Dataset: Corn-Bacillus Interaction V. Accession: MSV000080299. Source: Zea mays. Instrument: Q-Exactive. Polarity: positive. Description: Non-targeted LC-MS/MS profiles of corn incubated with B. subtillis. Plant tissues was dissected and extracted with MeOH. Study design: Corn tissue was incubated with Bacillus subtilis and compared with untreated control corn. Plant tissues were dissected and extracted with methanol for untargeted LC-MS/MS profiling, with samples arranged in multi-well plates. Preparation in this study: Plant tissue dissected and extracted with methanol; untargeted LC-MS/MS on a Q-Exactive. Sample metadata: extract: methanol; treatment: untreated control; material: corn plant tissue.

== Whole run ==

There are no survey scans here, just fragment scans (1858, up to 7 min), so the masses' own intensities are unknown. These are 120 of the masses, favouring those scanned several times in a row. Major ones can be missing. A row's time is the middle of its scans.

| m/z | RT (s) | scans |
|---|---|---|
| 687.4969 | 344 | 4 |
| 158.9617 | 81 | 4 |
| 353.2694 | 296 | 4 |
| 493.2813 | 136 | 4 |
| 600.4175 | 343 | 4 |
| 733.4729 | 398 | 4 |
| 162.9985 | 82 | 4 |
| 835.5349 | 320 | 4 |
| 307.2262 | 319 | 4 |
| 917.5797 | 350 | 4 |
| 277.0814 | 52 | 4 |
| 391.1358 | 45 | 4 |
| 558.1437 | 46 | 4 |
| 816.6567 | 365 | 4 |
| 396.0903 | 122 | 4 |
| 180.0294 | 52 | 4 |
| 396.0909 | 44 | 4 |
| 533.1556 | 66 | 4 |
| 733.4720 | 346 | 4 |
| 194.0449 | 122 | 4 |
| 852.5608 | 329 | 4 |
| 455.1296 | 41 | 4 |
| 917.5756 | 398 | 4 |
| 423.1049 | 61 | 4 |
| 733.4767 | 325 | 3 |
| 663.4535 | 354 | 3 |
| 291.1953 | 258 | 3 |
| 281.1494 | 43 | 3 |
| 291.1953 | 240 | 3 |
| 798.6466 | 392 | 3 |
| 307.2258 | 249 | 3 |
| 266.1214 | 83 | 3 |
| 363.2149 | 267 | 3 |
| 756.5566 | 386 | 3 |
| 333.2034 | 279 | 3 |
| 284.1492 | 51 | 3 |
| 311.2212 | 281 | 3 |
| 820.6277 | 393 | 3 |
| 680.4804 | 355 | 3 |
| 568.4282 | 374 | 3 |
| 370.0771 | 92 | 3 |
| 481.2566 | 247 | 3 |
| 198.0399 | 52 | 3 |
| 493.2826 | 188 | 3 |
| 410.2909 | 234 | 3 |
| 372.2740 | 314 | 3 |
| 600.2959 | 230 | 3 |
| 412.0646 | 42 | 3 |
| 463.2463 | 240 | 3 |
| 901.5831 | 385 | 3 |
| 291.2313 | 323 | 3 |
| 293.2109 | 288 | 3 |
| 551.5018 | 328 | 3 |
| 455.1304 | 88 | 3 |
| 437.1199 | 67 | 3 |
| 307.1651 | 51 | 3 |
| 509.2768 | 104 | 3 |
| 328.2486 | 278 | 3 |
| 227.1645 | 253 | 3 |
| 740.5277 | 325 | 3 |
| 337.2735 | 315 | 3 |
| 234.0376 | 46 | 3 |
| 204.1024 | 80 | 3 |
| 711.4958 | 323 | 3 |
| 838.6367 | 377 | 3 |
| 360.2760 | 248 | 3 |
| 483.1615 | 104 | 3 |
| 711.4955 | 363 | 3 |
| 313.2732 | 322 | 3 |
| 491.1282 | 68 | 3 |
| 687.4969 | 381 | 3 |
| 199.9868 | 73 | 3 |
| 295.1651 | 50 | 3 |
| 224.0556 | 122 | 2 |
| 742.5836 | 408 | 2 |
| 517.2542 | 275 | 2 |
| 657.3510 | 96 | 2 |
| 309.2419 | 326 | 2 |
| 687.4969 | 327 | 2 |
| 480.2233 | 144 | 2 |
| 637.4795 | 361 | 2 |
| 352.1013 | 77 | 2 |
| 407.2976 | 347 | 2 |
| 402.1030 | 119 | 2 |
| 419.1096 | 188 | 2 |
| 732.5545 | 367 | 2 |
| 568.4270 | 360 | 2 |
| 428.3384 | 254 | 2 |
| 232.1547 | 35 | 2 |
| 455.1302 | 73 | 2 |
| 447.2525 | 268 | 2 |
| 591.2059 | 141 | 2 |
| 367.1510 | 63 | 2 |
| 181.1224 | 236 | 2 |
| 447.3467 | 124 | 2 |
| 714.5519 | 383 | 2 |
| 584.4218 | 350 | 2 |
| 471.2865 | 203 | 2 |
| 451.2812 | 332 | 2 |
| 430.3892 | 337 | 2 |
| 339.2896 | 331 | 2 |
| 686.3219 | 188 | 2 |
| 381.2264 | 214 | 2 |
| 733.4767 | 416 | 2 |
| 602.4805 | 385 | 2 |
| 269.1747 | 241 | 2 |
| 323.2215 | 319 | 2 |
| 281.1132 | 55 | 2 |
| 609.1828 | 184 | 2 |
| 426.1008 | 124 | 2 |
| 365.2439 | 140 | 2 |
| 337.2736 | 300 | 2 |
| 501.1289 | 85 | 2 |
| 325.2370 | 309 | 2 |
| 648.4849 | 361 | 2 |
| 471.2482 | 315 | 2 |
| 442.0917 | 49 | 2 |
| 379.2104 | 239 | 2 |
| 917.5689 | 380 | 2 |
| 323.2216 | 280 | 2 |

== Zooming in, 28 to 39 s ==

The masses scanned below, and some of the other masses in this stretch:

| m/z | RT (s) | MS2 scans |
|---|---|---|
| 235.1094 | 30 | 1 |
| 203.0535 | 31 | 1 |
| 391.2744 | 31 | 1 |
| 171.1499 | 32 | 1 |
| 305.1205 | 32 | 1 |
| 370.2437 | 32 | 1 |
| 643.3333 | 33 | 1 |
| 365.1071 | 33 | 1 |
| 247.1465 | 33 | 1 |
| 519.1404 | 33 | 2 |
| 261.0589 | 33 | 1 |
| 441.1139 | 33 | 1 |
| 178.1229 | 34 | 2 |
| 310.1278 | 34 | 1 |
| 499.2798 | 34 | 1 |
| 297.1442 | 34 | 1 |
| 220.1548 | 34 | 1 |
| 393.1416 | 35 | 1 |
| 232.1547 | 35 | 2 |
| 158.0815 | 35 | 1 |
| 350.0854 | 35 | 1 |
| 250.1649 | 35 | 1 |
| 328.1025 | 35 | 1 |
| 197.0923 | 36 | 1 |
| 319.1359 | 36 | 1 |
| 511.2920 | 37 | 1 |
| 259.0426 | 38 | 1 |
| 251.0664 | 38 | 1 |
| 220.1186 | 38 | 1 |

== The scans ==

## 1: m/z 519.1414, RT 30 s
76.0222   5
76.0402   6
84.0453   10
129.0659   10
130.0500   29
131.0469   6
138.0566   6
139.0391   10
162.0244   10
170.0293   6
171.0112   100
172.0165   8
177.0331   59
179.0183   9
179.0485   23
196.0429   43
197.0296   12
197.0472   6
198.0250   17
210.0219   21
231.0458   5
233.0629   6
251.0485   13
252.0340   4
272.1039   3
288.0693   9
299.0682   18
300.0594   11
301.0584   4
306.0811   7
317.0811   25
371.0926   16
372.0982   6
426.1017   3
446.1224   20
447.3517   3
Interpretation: Ion C19H27N4O11S+, likely [M+H]+ of C19H26N4O11S; structure open.
Annotated peaks: 76.0222 C2H6NS+; 76.0402 C2H6NO2+; 84.0453 C4H6NO+; 129.0659 C5H9N2O2+; 130.0500 C5H8NO3+; 139.0391 C7H7O3+; 162.0244 C8H6N2S+•; 170.0293 C3H8NO7+; 171.0112 C7H7O3S+; 179.0183 C5H7O7+; 196.0429 C9H10NO2S+; 198.0250 C4H8NO8+; 210.0219 C9H8NO3S+; 231.0458 C4H11N2O9+; 288.0693 C15H14NO3S+; 299.0682 C12H15N2O5S+; 300.0594 C11H12N2O8+•; 371.0926 C15H19N2O7S+; 446.1224 C17H24N3O9S+ (loss of C2H3NO2)

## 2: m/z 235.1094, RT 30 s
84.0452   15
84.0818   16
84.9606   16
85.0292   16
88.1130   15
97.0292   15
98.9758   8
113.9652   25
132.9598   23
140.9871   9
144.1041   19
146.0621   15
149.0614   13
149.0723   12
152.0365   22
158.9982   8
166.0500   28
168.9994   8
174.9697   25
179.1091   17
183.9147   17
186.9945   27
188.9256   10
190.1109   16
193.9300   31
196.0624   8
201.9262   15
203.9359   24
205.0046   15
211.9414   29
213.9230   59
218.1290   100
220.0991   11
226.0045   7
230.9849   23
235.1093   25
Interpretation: Low-mass fragments fit 97.0292 C5H5O2+, 85.0292 C4H5O2+, 84.0452 C4H6NO+. No formula scored well. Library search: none.

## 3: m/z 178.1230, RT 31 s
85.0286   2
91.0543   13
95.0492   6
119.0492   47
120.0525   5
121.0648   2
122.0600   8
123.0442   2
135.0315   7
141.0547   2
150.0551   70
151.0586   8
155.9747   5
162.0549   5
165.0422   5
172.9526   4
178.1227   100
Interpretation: Ion C11H16NO+, likely [M+H]+ of C11H15NO; structure open.

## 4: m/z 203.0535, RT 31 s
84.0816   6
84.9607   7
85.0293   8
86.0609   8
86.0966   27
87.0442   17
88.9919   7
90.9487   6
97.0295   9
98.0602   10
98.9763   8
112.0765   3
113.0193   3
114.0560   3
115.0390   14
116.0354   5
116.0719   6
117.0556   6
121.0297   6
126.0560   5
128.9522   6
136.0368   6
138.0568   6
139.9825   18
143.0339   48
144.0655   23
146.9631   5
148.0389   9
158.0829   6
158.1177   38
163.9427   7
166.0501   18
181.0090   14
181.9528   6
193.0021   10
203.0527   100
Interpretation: Low-mass fragments fit 117.0556 C5H9O3+, 115.0390 C5H7O3+, 87.0442 C4H7O2+. No formula scored well. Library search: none.

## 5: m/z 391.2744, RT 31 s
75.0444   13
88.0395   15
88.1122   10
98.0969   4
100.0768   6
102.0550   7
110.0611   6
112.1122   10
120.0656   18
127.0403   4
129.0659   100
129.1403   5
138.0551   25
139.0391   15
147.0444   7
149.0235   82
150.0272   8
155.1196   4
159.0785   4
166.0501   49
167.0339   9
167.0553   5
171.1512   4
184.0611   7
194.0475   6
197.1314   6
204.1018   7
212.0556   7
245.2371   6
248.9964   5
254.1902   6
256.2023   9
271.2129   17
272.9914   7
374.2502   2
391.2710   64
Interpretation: Low-mass fragments fit 129.0659 C5H9N2O2+, 120.0656 C4H10NO3+, 112.1122 C7H14N+, 102.0550 C4H8NO2+, 88.1122 C5H14N+, 88.0395 C3H6NO2+, 75.0444 C3H7O2+. Formula candidates: C18H39N4O3S+ 0.21. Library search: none.

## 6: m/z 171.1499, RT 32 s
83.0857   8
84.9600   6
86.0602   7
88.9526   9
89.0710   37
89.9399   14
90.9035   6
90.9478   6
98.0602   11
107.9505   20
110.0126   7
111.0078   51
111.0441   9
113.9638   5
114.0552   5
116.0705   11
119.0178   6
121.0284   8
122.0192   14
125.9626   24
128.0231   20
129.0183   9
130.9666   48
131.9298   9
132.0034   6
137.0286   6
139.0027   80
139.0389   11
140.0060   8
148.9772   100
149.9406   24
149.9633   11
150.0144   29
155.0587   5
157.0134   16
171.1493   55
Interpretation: Tentative composition C9H19N2O+. The call may need more than this one scan. Some main peaks are unassigned, so the spectrum may be mixed.

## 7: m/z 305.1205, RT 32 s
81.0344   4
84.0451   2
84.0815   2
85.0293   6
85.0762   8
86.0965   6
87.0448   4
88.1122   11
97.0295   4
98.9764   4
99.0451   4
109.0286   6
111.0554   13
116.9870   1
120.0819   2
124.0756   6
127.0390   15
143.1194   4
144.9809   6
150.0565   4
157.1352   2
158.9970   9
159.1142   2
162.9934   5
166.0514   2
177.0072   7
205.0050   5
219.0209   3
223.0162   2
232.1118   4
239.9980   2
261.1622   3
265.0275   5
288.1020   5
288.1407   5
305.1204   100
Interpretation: Low-mass fragments fit 111.0554 C5H7N2O+, 109.0286 C6H5O2+, 88.1122 C5H14N+, 87.0448 C4H7O2+, 86.0965 C5H12N+, 85.0762 C4H9N2+, 85.0293 C4H5O2+, 84.0815 C5H10N+, 84.0451 C4H6NO+, 81.0344 C5H5O+. No formula scored well. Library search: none.

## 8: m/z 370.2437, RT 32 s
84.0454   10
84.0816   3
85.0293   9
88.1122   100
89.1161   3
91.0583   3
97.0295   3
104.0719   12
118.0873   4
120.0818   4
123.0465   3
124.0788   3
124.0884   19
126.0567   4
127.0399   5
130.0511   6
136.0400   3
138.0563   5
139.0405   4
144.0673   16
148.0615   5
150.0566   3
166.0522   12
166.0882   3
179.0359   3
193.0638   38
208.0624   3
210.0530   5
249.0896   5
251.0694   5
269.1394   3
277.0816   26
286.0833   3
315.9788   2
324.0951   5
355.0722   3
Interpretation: Low-mass fragments fit 88.1122 C5H14N+, 85.0293 C4H5O2+, 84.0454 C4H6NO+. No formula scored well. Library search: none.

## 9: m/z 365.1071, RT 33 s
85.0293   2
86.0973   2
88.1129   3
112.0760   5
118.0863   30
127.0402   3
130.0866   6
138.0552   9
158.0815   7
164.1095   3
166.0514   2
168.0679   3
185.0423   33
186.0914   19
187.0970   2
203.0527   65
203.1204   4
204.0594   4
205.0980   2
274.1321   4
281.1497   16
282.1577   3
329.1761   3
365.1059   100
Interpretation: Tentative composition C12H22NaO11+.
Annotated peaks: 185.0423 C6H10NaO5+; 203.0527 C6H12NaO6+; 365.1059 C12H22NaO11+ (precursor)

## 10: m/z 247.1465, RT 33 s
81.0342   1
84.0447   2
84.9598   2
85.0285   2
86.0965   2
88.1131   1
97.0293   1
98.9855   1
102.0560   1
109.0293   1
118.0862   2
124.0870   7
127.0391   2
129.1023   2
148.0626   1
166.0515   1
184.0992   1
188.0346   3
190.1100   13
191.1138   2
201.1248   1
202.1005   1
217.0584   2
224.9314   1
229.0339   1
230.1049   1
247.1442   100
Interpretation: Low-mass fragments fit 118.0862 C5H12NO2+, 102.0560 C4H8NO2+, 97.0293 C5H5O2+, 88.1131 C5H14N+, 86.0965 C5H12N+, 85.0285 C4H5O2+, 84.0447 C4H6NO+, 81.0342 C5H5O+. No formula scored well. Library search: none.

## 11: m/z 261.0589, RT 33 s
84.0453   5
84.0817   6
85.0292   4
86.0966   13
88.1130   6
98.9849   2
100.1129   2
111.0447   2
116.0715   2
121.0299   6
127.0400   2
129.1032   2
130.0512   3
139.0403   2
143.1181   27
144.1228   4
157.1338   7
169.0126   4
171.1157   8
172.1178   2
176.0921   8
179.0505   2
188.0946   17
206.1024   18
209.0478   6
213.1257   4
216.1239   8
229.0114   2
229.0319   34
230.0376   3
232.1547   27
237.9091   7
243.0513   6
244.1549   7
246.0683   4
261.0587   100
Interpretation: Losses from the precursor: CH4O to 229.0319. Low-mass fragments fit 111.0447 C6H7O2+, 85.0292 C4H5O2+, 84.0453 C4H6NO+. No formula scored well. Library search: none.

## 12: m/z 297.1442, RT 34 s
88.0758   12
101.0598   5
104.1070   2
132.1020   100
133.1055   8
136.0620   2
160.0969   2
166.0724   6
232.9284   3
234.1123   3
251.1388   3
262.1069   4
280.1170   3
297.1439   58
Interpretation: Tentative composition C14H21N2O5+. This ion alone may not settle the call.
Annotated peaks: 88.0758 C4H10NO+; 101.0598 C5H9O2+; 132.1020 C6H14NO2+; 297.1439 C14H21N2O5+ (precursor)

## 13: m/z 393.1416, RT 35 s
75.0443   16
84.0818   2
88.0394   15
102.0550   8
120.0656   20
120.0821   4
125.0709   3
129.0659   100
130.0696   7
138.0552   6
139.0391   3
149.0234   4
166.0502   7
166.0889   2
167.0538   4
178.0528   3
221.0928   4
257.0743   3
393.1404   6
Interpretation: [M+NH4]+ of C15H19NO10; a weak lead is DIMBOA + O-Hex, COc1ccc2c(c1)OC(OC1OC(CO)C(O)C(O)C1O)C(=O)N2O or something close to it. What was isolated is the M+2 isotope of that ion.

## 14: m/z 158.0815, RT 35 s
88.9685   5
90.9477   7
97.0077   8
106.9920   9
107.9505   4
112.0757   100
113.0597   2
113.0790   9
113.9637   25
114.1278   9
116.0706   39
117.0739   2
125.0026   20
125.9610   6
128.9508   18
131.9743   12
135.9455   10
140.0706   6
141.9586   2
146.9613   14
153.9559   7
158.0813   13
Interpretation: [M+H]+ of C7H11NO3; a weak lead is N-acetylproline, CC(=O)N1CCCC1C(=O)O or something close to it.
Possible structures for C7H11NO3 [M+H]+ (probability): N-acetylproline, CC(=O)N1CCCC1C(=O)O, p=0.24; something else, p=0.76
Annotated peaks: 112.0757 C6H10NO+ (loss of CH2O2); 116.0706 C5H10NO2+ (loss of C2H2O); 140.0706 C7H10NO2+ (loss of H2O); 158.0813 C7H12NO3+ (precursor)

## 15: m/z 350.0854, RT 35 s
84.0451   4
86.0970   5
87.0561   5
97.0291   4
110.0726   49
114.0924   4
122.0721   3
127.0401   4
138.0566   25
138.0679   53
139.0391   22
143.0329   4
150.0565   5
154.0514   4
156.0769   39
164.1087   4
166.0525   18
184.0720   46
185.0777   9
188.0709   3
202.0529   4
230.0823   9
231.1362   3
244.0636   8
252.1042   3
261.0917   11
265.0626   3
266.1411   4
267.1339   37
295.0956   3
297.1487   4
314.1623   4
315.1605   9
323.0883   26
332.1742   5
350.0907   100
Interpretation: Low-mass fragments fit 114.0924 C6H12NO+, 97.0291 C5H5O2+, 87.0561 C3H7N2O+, 86.0970 C5H12N+, 84.0451 C4H6NO+. No formula scored well. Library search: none.

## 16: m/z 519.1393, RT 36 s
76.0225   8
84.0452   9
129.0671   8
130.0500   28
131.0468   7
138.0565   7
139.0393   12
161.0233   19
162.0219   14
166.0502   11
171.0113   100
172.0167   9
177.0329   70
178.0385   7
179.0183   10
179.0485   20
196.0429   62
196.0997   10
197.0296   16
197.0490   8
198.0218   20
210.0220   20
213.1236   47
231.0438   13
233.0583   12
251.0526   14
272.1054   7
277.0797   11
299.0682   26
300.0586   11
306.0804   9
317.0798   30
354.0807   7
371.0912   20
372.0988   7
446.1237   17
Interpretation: Ion C19H27N4O11S+, likely [M+H]+ of C19H26N4O11S; structure open.
Annotated peaks: 76.0225 C2H6NS+; 84.0452 C4H6NO+; 130.0500 C5H8NO3+; 139.0393 C7H7O3+; 161.0233 C9H5O3+; 162.0219 C5H8NO3S+; 166.0502 C8H8NO3+; 171.0113 C7H7O3S+; 179.0183 C5H7O7+; 196.0429 C9H10NO2S+; 196.0997 C7H18NO3S+; 198.0218 C8H8NO3S+; 210.0220 C9H8NO3S+; 213.1236 C10H17N2O3+; 233.0583 C8H13N2O4S+; 272.1054 C11H18N3O3S+; 299.0682 C12H15N2O5S+; 300.0586 C11H12N2O8+•; 317.0798 C12H17N2O6S+; 371.0912 C15H19N2O7S+; 446.1237 C17H24N3O9S+ (loss of C2H3NO2)

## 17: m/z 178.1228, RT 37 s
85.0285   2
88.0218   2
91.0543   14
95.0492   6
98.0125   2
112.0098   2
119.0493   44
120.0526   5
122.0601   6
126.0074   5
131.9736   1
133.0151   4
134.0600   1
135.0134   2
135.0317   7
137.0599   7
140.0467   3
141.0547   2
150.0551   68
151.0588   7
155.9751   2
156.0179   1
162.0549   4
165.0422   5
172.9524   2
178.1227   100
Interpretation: Tentative composition C11H16NO+.

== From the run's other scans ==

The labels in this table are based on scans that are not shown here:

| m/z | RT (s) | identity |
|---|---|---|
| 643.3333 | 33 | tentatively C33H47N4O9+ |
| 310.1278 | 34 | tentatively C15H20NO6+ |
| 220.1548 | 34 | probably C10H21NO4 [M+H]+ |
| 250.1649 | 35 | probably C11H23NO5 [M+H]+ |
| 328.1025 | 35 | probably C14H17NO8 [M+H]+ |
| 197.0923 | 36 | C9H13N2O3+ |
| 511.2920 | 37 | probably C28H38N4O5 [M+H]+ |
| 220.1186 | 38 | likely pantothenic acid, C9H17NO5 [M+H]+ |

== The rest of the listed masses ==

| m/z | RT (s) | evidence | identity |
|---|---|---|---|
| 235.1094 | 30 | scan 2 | no label |
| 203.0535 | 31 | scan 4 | no label |
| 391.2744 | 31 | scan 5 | no label |
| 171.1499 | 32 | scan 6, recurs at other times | tentatively C9H19N2O+ (the spectrum may be mixed) (perhaps background, or a peak's tail) |
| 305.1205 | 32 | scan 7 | no label |
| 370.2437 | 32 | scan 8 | no label |
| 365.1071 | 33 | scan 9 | tentatively C12H22NaO11+ |
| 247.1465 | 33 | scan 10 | no label |
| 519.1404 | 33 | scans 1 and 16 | probably C19H26N4O11S [M+H]+ |
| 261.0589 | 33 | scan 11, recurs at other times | no label (perhaps background, or a peak's tail) |
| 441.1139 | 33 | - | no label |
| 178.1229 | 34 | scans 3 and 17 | probably C11H15NO [M+H]+ |
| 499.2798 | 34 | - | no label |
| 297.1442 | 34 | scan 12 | tentatively C14H21N2O5+ |
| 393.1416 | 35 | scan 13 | perhaps an isotope peak of C15H23N2O10+ |
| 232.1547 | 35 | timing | probably [M+H-H2O]+ of the molecule that gives 250.1649 (C11H23NO5) |
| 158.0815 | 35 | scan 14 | tentatively N-acetylproline or an isomer, C7H11NO3 [M+H]+ |
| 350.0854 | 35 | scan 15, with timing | probably [M+Na]+ of the molecule that gives 328.1025 (C14H17NO8) |
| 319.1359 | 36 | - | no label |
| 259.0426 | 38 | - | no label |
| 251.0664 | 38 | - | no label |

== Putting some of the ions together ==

- At 35 s, 2 masses probably come from one molecule, C11H23NO5: 250.1649 [M+H]+ and 232.1547 [M+H-H2O]+.
- At 35 s, 2 masses probably come from one molecule, C14H17NO8: 328.1025 [M+H]+ and 350.0854 [M+Na]+.